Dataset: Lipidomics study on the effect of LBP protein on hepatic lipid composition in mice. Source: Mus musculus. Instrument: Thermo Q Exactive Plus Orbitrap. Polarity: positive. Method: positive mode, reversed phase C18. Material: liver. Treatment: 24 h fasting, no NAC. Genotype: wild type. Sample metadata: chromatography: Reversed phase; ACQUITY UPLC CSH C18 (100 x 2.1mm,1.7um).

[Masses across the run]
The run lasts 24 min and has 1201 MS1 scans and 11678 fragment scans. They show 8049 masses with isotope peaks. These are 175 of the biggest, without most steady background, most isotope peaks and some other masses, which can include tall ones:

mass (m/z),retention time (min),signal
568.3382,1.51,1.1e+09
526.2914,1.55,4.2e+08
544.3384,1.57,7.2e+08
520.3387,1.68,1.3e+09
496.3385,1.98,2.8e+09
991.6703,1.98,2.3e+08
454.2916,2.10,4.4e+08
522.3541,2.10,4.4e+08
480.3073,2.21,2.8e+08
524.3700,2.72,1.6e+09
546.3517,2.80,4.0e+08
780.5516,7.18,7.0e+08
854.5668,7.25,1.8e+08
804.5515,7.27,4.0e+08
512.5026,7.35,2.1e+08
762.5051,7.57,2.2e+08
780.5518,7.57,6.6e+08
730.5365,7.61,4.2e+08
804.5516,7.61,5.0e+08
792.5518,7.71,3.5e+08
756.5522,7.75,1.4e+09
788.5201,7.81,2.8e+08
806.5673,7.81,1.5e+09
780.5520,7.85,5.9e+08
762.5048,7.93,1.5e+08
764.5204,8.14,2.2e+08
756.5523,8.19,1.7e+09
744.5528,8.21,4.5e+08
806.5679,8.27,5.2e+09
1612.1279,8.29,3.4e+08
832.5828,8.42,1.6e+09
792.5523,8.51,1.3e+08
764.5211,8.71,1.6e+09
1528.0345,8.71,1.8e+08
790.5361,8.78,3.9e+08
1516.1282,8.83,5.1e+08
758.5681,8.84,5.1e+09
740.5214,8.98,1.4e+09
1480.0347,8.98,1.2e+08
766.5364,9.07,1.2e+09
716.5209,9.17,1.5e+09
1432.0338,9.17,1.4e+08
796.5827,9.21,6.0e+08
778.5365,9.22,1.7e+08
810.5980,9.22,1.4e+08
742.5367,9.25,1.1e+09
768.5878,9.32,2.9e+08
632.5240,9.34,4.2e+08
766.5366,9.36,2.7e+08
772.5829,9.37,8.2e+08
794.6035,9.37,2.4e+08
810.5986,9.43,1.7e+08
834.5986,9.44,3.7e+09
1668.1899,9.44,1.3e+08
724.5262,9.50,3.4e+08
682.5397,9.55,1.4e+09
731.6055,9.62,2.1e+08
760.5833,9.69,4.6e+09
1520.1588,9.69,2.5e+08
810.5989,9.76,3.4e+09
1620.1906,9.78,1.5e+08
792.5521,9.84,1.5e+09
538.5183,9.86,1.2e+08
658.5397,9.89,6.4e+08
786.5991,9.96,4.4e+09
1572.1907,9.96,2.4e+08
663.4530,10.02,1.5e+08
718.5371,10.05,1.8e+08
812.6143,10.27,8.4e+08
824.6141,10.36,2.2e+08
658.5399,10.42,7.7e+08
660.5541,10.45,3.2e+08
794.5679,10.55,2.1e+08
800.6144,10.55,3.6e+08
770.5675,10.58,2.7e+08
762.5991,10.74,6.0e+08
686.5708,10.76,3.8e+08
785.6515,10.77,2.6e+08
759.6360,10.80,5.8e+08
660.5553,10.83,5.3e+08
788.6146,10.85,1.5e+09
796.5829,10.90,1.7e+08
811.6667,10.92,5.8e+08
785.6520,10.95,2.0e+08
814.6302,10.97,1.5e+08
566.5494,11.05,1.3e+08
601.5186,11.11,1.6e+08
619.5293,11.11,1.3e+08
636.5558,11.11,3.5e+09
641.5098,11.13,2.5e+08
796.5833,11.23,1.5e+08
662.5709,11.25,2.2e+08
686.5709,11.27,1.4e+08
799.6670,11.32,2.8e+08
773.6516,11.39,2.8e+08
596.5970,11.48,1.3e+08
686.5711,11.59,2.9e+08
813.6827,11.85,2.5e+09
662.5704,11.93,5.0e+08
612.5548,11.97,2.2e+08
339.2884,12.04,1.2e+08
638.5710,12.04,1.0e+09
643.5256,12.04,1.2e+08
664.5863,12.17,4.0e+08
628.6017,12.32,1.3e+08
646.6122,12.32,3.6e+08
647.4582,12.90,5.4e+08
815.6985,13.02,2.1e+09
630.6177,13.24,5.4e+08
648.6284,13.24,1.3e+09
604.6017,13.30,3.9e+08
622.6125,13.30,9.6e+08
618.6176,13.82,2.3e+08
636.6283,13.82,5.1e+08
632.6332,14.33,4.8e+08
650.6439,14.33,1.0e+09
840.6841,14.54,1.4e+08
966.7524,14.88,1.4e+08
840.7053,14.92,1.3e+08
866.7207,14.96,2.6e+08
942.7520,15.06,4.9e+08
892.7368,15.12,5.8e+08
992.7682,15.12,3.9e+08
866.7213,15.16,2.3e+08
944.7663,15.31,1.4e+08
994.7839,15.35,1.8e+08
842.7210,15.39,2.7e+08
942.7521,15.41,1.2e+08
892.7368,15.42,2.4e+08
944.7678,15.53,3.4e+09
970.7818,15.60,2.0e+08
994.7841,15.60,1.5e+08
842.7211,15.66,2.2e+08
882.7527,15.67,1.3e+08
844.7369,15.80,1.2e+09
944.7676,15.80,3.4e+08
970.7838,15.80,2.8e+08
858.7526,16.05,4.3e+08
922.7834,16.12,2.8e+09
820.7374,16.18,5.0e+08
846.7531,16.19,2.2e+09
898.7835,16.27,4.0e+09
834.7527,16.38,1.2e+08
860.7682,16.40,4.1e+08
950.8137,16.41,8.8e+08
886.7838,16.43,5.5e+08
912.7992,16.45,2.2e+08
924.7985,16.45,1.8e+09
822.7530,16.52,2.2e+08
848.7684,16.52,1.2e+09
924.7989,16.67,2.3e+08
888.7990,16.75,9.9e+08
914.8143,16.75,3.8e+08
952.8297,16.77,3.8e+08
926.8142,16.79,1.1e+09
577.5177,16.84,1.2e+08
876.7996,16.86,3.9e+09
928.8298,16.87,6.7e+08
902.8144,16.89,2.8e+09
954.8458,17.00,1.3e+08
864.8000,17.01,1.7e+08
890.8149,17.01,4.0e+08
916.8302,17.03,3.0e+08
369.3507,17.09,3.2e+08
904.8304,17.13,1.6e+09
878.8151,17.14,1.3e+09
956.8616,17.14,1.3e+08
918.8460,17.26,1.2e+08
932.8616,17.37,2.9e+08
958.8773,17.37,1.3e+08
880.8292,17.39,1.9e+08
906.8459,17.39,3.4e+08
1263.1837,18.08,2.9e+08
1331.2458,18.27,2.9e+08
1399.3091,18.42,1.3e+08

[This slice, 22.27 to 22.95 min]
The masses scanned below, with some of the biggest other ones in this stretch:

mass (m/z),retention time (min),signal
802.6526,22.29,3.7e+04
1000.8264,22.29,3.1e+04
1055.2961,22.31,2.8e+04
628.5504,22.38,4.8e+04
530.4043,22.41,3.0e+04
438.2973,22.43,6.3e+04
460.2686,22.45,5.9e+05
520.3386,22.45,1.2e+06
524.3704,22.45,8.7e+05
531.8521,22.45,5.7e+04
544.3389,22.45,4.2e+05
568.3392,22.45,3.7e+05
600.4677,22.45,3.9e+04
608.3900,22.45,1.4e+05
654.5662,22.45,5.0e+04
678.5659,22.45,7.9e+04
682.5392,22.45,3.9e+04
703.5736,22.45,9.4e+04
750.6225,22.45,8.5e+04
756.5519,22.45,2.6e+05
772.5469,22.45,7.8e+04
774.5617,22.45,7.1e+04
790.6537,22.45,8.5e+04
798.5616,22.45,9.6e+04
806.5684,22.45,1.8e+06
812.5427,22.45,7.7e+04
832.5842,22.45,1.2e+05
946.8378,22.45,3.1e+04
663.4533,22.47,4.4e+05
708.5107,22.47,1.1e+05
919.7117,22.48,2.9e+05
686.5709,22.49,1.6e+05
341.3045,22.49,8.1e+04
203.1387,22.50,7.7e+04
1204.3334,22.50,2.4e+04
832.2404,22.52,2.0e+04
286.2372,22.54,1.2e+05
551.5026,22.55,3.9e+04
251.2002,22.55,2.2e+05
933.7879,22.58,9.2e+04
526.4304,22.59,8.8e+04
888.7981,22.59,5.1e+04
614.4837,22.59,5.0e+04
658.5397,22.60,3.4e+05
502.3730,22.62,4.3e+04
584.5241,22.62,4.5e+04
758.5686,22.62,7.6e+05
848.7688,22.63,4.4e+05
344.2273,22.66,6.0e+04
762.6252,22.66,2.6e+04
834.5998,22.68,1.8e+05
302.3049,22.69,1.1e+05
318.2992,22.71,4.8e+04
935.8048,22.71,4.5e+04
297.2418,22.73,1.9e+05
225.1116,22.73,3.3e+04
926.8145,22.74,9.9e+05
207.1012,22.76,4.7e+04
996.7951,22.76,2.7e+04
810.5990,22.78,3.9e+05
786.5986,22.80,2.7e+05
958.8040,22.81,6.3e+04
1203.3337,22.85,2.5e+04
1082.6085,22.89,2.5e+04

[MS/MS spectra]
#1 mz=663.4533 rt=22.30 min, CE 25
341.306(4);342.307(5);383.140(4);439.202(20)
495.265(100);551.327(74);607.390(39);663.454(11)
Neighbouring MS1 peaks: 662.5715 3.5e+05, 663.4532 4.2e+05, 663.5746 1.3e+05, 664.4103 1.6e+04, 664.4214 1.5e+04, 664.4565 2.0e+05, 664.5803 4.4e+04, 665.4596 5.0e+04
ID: [M+H]+, C42H63O4P, CC(C)(C)c1ccc(OP(=O)(Oc2ccc(C(C)(C)C)cc2C(C)(C)C)Oc2ccc(C(C)(C)C)cc2C(C)(C)C)c(C(C)(C)C)c1, Tris(2,4-di-tert-butylphenyl)phosphate [level 2]. Class: Organic acids and derivatives > Organic phosphoric acids and derivatives.
Assigned peaks:
  663.454 precursor
  607.390 C38H56O4P+ loss of C4H8
  551.327 C34H48O4P+
  495.265 C30H40O4P+
  383.140 C22H24O4P+

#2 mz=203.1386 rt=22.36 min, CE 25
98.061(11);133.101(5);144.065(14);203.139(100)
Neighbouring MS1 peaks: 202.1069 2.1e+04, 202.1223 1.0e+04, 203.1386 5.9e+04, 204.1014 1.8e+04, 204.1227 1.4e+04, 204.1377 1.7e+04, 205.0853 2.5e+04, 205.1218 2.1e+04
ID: The ion is C9H19N2O3+. Confidence 0.98.
Assigned peaks:
  203.139 precursor
  144.065 C6H10NO3+ loss of C3H9N
  98.061 C5H8NO+
Ranked candidates for C9H19N2O3 [M]+:
  C[N+](C)(C)CCCC(=O)NCC(=O)O (in silico) 9%
  C[N+](C)(C)CC(=O)NCCCC(=O)O (in silico) 5%
  CC(NC(=O)CC[N+](C)(C)C)C(=O)O (in silico) 3%
  other 83%

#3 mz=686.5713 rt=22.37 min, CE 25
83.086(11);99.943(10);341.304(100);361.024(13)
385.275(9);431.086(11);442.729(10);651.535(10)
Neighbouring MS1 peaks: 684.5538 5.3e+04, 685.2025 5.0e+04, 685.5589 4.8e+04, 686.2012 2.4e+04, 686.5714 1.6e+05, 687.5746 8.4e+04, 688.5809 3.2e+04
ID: Lipid: DG 18:0_22:6 (C43H72O5, [M+NH4]+).
Assigned peaks:
  651.535 C43H71O4+ loss of H2O + NH3
  385.275 C25H37O3+
  83.086 C6H11+

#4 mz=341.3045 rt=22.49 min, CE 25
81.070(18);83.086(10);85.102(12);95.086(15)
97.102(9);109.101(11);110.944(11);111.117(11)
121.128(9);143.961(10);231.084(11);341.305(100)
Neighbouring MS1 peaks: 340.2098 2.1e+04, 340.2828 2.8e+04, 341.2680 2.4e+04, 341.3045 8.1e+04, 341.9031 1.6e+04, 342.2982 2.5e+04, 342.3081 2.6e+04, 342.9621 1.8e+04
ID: The ion is C21H41O3+. May be an in-source fragment. Confidence 0.98.
Assigned peaks:
  341.305 precursor
  111.117 C8H15+
  109.101 C8H13+
  97.102 C7H13+
  95.086 C7H11+
  85.102 C6H13+
  83.086 C6H11+
  81.070 C6H9+

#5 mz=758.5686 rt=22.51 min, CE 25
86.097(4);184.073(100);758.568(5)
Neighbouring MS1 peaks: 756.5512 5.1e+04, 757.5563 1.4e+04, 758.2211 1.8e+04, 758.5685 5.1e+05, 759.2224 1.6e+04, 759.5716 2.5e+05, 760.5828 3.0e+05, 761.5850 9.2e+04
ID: Lipid PC 34:2 (C42H80NO8P, [M+H]+); chains and positions are not fixed. Confidence 0.99.
Assigned peaks:
  758.568 precursor
  184.073 C5H15NO4P+

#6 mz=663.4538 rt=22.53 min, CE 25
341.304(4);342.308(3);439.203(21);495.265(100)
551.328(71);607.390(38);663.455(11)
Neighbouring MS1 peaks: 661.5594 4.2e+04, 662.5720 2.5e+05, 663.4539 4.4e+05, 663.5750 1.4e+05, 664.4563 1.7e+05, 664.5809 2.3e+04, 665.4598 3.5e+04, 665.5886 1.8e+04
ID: Putatively Tris(2,4-di-tert-butylphenyl)phosphate (C42H63O4P, [M+H]+): CC(C)(C)c1ccc(OP(=O)(Oc2ccc(C(C)(C)C)cc2C(C)(C)C)Oc2ccc(C(C)(C)C)cc2C(C)(C)C)c(C(C)(C)C)c1. Compound class: Organic acids and derivatives > Organic phosphoric acids and derivatives.
Assigned peaks:
  663.455 precursor
  607.390 C38H56O4P+ loss of C4H8
  551.328 C34H48O4P+
  495.265 C30H40O4P+
  439.203 C26H32O4P+

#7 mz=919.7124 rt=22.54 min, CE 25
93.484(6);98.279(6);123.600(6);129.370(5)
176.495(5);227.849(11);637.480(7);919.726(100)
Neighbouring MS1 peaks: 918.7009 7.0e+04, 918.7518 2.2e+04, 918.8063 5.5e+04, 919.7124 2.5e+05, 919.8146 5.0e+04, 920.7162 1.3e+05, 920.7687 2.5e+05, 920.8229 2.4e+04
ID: Tentative composition C55H101KNaO6+. This ion alone may not settle the call.

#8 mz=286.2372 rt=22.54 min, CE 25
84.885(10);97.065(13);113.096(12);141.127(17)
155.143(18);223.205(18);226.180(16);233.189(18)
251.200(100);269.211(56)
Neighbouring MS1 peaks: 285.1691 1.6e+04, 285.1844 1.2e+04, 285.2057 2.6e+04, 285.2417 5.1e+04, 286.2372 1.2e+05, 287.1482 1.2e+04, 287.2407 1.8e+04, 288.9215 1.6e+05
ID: C16H32NO3+; most likely C16H28O3 as [M+NH4]+. No structure assigned. Confidence 0.83.
Assigned peaks:
  269.211 C16H29O3+ loss of NH3
  251.200 C16H27O2+ loss of H2O + NH3
  233.189 C16H25O+ loss of 2 H2O + NH3
  226.180 C13H24NO2+ loss of C3H8O
  155.143 C10H19O+
  141.127 C9H17O+
  113.096 C7H13O+
  97.065 C6H9O+

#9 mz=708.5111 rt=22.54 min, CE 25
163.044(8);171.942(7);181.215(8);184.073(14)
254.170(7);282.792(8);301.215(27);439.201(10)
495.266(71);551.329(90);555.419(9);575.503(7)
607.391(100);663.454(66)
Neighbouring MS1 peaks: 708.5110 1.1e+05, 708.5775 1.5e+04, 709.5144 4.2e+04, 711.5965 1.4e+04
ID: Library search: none. No formula scored well. Losses from the precursor: C2H7N to 663.454.

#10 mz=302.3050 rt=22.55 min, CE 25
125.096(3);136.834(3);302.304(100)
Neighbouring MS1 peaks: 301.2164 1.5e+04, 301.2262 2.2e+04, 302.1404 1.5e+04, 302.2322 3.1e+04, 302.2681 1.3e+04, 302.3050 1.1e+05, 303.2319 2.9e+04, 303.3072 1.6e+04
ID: Tentative composition C18H40NO2+. A better scan would help confirm this.

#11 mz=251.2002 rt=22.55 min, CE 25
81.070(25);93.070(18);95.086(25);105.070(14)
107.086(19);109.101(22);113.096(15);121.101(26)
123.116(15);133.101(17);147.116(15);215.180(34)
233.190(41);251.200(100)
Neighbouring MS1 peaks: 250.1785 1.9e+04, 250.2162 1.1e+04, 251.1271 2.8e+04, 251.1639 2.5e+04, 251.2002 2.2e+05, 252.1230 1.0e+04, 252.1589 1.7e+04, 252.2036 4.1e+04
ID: The ion is C16H27O2+. Confidence 1.00.
Assigned peaks:
  251.200 precursor
  233.190 C16H25O+ loss of H2O
  215.180 C16H23+ loss of 2 H2O
  147.116 C11H15+
  133.101 C10H13+
  123.116 C9H15+
  121.101 C9H13+
  113.096 C7H13O+
  109.101 C8H13+
  107.086 C8H11+
  105.070 C8H9+
  95.086 C7H11+
  93.070 C7H9+
  81.070 C6H9+

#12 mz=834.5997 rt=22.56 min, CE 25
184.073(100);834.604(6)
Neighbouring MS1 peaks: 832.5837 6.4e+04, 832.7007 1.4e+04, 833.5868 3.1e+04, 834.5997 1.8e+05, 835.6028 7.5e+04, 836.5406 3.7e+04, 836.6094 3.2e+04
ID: C48H85NO8P+; most likely C48H84NO8P as [M+H]+. No structure assigned. Confidence 1.00. Likely class: Glycerophospholipids.
Assigned peaks:
  834.604 precursor
  184.073 C5H15NO4P+

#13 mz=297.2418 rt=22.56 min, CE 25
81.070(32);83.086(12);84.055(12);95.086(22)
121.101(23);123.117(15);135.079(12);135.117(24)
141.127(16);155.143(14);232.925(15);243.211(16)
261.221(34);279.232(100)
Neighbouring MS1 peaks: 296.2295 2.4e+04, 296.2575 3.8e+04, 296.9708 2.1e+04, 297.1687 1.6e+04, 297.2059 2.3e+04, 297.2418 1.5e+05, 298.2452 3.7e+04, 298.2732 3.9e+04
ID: The ion is C18H33O3+. Confidence 1.00.
Assigned peaks:
  279.232 C18H31O2+ loss of H2O
  261.221 C18H29O+ loss of 2 H2O
  243.211 C18H27+ loss of 3 H2O
  155.143 C10H19O+
  141.127 C9H17O+
  135.117 C10H15+
  123.117 C9H15+
  121.101 C9H13+
  95.086 C7H11+
  83.086 C6H11+
  81.070 C6H9+

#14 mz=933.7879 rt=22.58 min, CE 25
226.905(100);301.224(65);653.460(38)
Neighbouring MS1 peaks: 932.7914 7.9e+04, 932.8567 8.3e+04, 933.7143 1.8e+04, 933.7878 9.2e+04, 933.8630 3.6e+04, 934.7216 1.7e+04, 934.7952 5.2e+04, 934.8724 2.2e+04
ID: Tentative composition C61H105O6+. This ion alone may not settle the call.

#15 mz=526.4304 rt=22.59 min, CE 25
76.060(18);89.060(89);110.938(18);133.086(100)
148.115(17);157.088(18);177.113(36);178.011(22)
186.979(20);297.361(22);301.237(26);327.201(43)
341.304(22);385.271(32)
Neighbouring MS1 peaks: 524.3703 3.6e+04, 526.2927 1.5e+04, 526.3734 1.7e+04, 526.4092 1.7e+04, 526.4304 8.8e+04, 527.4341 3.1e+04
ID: C27H60NO8+; most likely C27H56O8 as [M+NH4]+. No structure assigned. Confidence 0.92. Likely class: Organooxygen compounds. A better scan would help confirm this.
Assigned peaks:
  327.201 C14H31O8+
Ranked candidates for C27H56O8 [M+NH4]+:
  CCCCCCCCCCCCCOCCOCCOCCOCCOCCOCCOCCO 17%
  CCCCCCCCCCCC(C)OCCOCCOCCOCCOCCOCCOCCO (in silico) 9%
  other 74%

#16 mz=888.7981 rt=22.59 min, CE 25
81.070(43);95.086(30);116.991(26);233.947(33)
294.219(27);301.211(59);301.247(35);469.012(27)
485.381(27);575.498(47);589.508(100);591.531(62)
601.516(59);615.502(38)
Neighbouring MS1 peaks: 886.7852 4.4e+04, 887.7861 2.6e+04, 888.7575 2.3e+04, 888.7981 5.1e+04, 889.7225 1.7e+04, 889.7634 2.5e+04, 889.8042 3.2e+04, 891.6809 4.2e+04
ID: The ion is C56H106NO6+.

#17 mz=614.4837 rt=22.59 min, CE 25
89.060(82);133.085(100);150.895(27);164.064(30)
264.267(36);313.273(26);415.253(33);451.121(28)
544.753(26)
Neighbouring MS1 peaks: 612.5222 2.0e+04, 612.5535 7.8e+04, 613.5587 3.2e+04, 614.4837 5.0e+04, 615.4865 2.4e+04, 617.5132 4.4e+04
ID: Tentative composition C31H68NO10+. Confidence 0.59.
Assigned peaks:
  415.253 C18H39O10+
  313.273 C19H37O3+
  133.085 C6H13O3+
  89.060 C4H9O2+
Ranked candidates for C31H64O10 [M+NH4]+:
  CCCCCCCCCCCCCOCCOCCOCCOCCOCCOCCOCCOCCOCCO 22%
  other 78%

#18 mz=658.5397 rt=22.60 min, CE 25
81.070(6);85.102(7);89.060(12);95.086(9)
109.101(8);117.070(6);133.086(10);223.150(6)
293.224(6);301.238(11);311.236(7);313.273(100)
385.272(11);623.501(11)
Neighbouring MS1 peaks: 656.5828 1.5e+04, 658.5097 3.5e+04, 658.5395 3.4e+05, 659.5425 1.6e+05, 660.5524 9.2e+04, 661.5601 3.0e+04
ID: The fragments point to diacylglycerol: DG 16:0_22:6, C41H68O5, [M+NH4]+.
Assigned peaks:
  311.236 C22H31O+
  301.238 C17H33O4+
  117.070 C9H9+
  109.101 C8H13+
  95.086 C7H11+
  85.102 C6H13+
  81.070 C6H9+

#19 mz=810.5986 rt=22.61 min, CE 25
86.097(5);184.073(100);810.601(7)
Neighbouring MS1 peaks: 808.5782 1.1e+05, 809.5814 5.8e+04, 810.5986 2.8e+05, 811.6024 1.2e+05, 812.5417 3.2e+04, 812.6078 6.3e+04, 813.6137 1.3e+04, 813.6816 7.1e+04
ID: Level 3: PC 38:4 | C46H84NO8P | [M+H]+.
Assigned peaks:
  810.601 precursor
  184.073 C5H15NO4P+
  86.097 C5H12N+

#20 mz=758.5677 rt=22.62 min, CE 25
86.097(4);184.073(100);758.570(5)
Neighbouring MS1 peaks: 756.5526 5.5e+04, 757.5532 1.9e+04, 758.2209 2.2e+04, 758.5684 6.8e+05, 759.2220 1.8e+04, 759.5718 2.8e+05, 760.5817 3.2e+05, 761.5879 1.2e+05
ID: Lipid PC 34:2 (C42H80NO8P, [M+H]+); chains and positions are not fixed. Confidence 0.99.
Assigned peaks:
  758.570 precursor
  184.073 C5H15NO4P+

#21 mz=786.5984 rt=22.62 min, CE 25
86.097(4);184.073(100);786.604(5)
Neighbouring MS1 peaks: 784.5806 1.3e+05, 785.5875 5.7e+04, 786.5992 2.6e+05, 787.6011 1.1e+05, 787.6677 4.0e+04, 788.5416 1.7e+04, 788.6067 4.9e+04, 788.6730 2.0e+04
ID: [M+H]+ of PC 36:2, C44H84NO8P (rule-based lipid annotation). Sum composition; the individual chains are not resolved.
Assigned peaks:
  786.604 precursor
  184.073 C5H15NO4P+
  86.097 C5H12N+

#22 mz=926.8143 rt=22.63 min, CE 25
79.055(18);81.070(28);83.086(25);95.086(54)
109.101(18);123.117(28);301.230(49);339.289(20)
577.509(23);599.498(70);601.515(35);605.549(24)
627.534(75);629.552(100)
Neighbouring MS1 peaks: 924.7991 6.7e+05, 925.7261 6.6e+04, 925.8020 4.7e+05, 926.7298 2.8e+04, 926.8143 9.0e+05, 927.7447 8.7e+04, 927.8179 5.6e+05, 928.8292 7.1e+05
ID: The ion is C59H108NO6+. Confidence 0.98. Likely class: Glycerolipids.
Assigned peaks:
  629.552 C41H73O4+
  627.534 C41H71O4+
  605.549 C39H73O4+
  577.509 C36H67NO4+•
  339.289 C21H39O3+
  123.117 C9H15+
  109.101 C8H13+
  95.086 C7H11+
  83.086 C6H11+
  81.070 C6H9+
  79.055 C6H7+

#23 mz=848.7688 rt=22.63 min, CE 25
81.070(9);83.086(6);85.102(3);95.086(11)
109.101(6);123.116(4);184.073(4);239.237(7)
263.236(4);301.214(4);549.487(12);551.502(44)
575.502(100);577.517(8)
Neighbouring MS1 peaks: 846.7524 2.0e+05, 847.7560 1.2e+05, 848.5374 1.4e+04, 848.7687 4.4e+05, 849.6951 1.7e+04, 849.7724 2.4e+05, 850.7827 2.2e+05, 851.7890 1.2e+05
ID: Level 3: TG 50:2 | C53H98O6 | [M+NH4]+. Only the total of carbons and double bonds is known.
Assigned peaks:
  577.517 C37H69O4+
  575.502 C37H67O4+
  549.487 C35H65O4+
  263.236 C18H31O+
  239.237 C16H31O+
  123.116 C9H15+
  109.101 C8H13+
  95.086 C7H11+
  83.086 C6H11+
  81.070 C6H9+

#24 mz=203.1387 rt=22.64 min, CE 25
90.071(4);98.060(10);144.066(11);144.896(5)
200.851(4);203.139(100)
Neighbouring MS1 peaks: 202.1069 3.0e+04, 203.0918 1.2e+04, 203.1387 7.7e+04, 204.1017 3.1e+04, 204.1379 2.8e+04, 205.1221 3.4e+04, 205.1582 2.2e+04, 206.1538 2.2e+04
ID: The ion is C9H19N2O3+. Confidence 0.94.
Assigned peaks:
  203.139 precursor
  144.066 C6H10NO3+ loss of C3H9N
  98.060 C5H8NO+

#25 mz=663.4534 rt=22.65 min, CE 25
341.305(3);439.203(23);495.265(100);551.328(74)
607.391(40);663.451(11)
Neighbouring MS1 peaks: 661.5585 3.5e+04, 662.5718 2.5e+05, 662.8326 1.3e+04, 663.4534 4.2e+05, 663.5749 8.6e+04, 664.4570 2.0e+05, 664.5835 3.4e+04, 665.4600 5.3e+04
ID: Putatively Tris(2,4-di-tert-butylphenyl)phosphate (C42H63O4P, [M+H]+): CC(C)(C)c1ccc(OP(=O)(Oc2ccc(C(C)(C)C)cc2C(C)(C)C)Oc2ccc(C(C)(C)C)cc2C(C)(C)C)c(C(C)(C)C)c1. Belongs to Organic acids and derivatives > Organic phosphoric acids and derivatives.
Assigned peaks:
  663.451 precursor
  607.391 C38H56O4P+ loss of C4H8
  551.328 C34H48O4P+
  495.265 C30H40O4P+
  439.203 C26H32O4P+

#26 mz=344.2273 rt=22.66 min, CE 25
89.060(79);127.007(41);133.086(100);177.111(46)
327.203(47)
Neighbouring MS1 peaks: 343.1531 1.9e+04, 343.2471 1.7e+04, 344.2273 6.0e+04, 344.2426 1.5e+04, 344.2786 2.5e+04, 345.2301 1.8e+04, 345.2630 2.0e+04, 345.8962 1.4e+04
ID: [M+NH4]+ of C14H30O8: heptaethylene glycol, OCCOCCOCCOCCOCCOCCOCCO, or an isomer much like it. Confidence 0.95. Likely class: Organooxygen compounds.
Assigned peaks:
  327.203 C14H31O8+ loss of NH3
  133.086 C6H13O3+
  89.060 C4H9O2+
Ranked candidates for C14H30O8 [M+NH4]+:
  heptaethylene glycol, OCCOCCOCCOCCOCCOCCOCCO 47%
  other 53%

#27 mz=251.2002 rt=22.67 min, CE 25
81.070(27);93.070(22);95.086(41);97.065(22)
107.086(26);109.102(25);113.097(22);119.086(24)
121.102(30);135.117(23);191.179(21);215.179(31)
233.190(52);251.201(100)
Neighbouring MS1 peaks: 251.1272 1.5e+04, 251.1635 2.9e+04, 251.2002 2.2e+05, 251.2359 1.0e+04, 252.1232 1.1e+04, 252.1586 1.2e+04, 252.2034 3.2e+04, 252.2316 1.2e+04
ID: The ion is C16H27O2+. Confidence 1.00.
Assigned peaks:
  251.201 precursor
  233.190 C16H25O+ loss of H2O
  215.179 C16H23+ loss of 2 H2O
  191.179 C14H23+ loss of C2H4O2
  135.117 C10H15+
  121.102 C9H13+
  119.086 C9H11+
  113.097 C7H13O+
  109.102 C8H13+
  107.086 C8H11+
  97.065 C6H9O+
  95.086 C7H11+
  93.070 C7H9+
  81.070 C6H9+

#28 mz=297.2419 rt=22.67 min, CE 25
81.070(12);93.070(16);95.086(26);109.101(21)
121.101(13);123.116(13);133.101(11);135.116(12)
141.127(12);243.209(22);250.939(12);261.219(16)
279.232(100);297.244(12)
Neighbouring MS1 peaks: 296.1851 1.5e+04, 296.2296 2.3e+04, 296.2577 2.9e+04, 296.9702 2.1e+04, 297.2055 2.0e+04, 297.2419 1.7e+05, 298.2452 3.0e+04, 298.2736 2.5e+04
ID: The ion is C18H33O3+. Confidence 1.00.
Assigned peaks:
  297.244 precursor
  279.232 C18H31O2+ loss of H2O
  141.127 C9H17O+
  135.116 C10H15+
  133.101 C10H13+
  123.116 C9H15+
  121.101 C9H13+
  109.101 C8H13+
  95.086 C7H11+
  93.070 C7H9+
  81.070 C6H9+

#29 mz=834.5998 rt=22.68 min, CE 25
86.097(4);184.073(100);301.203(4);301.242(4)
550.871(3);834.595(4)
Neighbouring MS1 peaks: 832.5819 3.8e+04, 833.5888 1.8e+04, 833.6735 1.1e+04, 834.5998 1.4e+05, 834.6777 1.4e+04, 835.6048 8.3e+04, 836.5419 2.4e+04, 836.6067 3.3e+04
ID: [M+H]+ of PC 40:6, C48H84NO8P (rule-based lipid annotation).
Assigned peaks:
  834.595 precursor
  184.073 C5H15NO4P+

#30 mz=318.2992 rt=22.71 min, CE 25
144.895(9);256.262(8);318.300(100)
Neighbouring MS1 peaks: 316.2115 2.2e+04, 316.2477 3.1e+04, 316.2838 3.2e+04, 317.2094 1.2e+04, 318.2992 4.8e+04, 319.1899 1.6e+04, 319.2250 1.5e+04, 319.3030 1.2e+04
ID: Tentative composition C18H40NO3+. A better scan would help confirm this.

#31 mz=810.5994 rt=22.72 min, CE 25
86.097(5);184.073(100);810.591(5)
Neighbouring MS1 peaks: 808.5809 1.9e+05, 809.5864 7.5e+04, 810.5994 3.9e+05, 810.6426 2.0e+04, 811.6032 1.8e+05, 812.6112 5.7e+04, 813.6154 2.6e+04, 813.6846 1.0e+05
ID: [M+H]+ of PC 38:4, C46H84NO8P (rule-based lipid annotation).
Assigned peaks:
  184.073 C5H15NO4P+
  86.097 C5H12N+

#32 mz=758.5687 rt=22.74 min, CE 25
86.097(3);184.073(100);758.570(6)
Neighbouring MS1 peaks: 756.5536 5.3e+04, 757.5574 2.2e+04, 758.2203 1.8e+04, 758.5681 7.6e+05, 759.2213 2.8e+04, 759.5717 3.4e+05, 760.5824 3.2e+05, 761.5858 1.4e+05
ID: Lipid PC 34:2 (C42H80NO8P, [M+H]+); chains and positions are not fixed. Confidence 0.99.
Assigned peaks:
  758.570 precursor
  184.073 C5H15NO4P+

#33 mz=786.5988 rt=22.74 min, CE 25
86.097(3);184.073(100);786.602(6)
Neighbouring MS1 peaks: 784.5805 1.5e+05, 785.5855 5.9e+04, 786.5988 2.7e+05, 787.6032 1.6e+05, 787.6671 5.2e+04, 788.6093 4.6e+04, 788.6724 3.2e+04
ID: [M+H]+ of PC 36:2, C44H84NO8P (rule-based lipid annotation).
Assigned peaks:
  786.602 precursor
  184.073 C5H15NO4P+

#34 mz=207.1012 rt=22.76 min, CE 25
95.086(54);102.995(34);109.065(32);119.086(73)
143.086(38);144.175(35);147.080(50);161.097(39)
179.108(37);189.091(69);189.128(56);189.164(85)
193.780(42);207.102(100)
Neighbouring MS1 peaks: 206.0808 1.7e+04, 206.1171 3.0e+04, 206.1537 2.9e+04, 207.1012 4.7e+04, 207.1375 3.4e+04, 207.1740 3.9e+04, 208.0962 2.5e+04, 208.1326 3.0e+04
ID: The ion is C12H15O3+. Confidence 0.99. The spectrum may be mixed.
Assigned peaks:
  207.102 precursor
  189.091 C12H13O2+ loss of H2O
  179.108 C11H15O2+ loss of CO
  161.097 C11H13O+ loss of CH2O2
  147.080 C10H11O+ loss of C2H4O2
  143.086 C11H11+ loss of CH2O2 + H2O
  119.086 C9H11+ loss of C3H4O3
  109.065 C7H9O+ loss of C5H6O2
  95.086 C7H11+

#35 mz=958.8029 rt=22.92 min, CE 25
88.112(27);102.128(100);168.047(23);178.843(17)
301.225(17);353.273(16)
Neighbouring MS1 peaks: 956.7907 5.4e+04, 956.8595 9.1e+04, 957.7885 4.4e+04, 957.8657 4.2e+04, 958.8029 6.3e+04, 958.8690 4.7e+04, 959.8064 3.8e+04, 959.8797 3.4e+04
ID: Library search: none. No formula scored well. By mass alone: 102.128 C6H16N+, 88.112 C5H14N+.

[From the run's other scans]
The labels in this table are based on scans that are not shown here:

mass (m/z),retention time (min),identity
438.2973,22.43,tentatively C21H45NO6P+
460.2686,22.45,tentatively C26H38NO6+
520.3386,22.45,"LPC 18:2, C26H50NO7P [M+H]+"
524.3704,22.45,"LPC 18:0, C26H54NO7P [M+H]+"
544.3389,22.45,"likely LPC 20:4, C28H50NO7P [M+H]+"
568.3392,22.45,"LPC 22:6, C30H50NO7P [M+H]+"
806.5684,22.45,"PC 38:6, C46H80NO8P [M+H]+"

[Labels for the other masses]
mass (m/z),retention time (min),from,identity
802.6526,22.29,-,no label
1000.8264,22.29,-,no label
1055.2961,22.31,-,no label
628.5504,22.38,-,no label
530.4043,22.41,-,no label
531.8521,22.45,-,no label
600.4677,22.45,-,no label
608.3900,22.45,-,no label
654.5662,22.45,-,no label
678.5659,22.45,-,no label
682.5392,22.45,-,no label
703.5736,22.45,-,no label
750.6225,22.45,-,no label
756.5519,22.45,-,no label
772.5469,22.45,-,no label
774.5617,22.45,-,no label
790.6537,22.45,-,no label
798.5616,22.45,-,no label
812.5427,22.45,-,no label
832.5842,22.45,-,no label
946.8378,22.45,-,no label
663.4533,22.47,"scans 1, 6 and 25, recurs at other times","putatively Tris(2,4-di-tert-butylphenyl)phosphate, C42H63O4P [M+H]+, usually a lab contaminant (perhaps background, or a peak's tail)"
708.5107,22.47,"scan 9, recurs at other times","no label (perhaps background, or a peak's tail)"
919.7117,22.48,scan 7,tentatively C55H101KNaO6+
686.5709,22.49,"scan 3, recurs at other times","DG 18:0_22:6, C43H72O5 [M+NH4]+ (perhaps background, or a peak's tail)"
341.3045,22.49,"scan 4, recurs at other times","C21H41O3+ (perhaps background, or a peak's tail)"
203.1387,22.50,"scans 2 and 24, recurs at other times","C9H19N2O3+ (perhaps background, or a peak's tail)"
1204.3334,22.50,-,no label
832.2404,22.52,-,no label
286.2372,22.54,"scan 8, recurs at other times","probably C16H28O3 [M+NH4]+ (perhaps background, or a peak's tail)"
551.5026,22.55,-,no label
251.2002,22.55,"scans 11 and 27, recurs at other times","C16H27O2+ (perhaps background, or a peak's tail)"
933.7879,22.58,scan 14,tentatively C61H105O6+
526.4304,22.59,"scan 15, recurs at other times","probably C27H56O8 [M+NH4]+ (perhaps background, or a peak's tail)"
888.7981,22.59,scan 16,probably C56H106NO6+
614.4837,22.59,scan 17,tentatively C31H68NO10+
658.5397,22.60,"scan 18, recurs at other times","DG 16:0_22:6, C41H68O5 [M+NH4]+ (perhaps background, or a peak's tail)"
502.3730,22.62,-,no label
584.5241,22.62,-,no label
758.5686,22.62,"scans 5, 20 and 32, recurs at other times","PC 34:2, C42H80NO8P [M+H]+ (perhaps background, or a peak's tail)"
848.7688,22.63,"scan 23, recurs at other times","TG 50:2, C53H98O6 [M+NH4]+ (perhaps background, or a peak's tail)"
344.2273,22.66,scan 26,"heptaethylene glycol or an isomer, C14H30O8 [M+NH4]+, usually a lab contaminant"
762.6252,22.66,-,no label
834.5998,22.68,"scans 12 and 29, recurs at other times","PC 40:6, C48H84NO8P [M+H]+ (perhaps background, or a peak's tail)"
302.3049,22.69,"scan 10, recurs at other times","tentatively C18H40NO2+ (perhaps background, or a peak's tail)"
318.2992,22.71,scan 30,tentatively C18H40NO3+
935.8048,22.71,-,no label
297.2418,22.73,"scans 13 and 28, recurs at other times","C18H33O3+ (perhaps background, or a peak's tail)"
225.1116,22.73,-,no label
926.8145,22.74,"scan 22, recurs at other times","C59H108NO6+ (perhaps background, or a peak's tail)"
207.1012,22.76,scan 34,C12H15O3+ (the spectrum may be mixed)
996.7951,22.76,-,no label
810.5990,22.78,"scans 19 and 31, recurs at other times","PC 38:4, C46H84NO8P [M+H]+ (perhaps background, or a peak's tail)"
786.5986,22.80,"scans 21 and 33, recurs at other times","PC 36:2, C44H84NO8P [M+H]+ (perhaps background, or a peak's tail)"
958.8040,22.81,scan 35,no label
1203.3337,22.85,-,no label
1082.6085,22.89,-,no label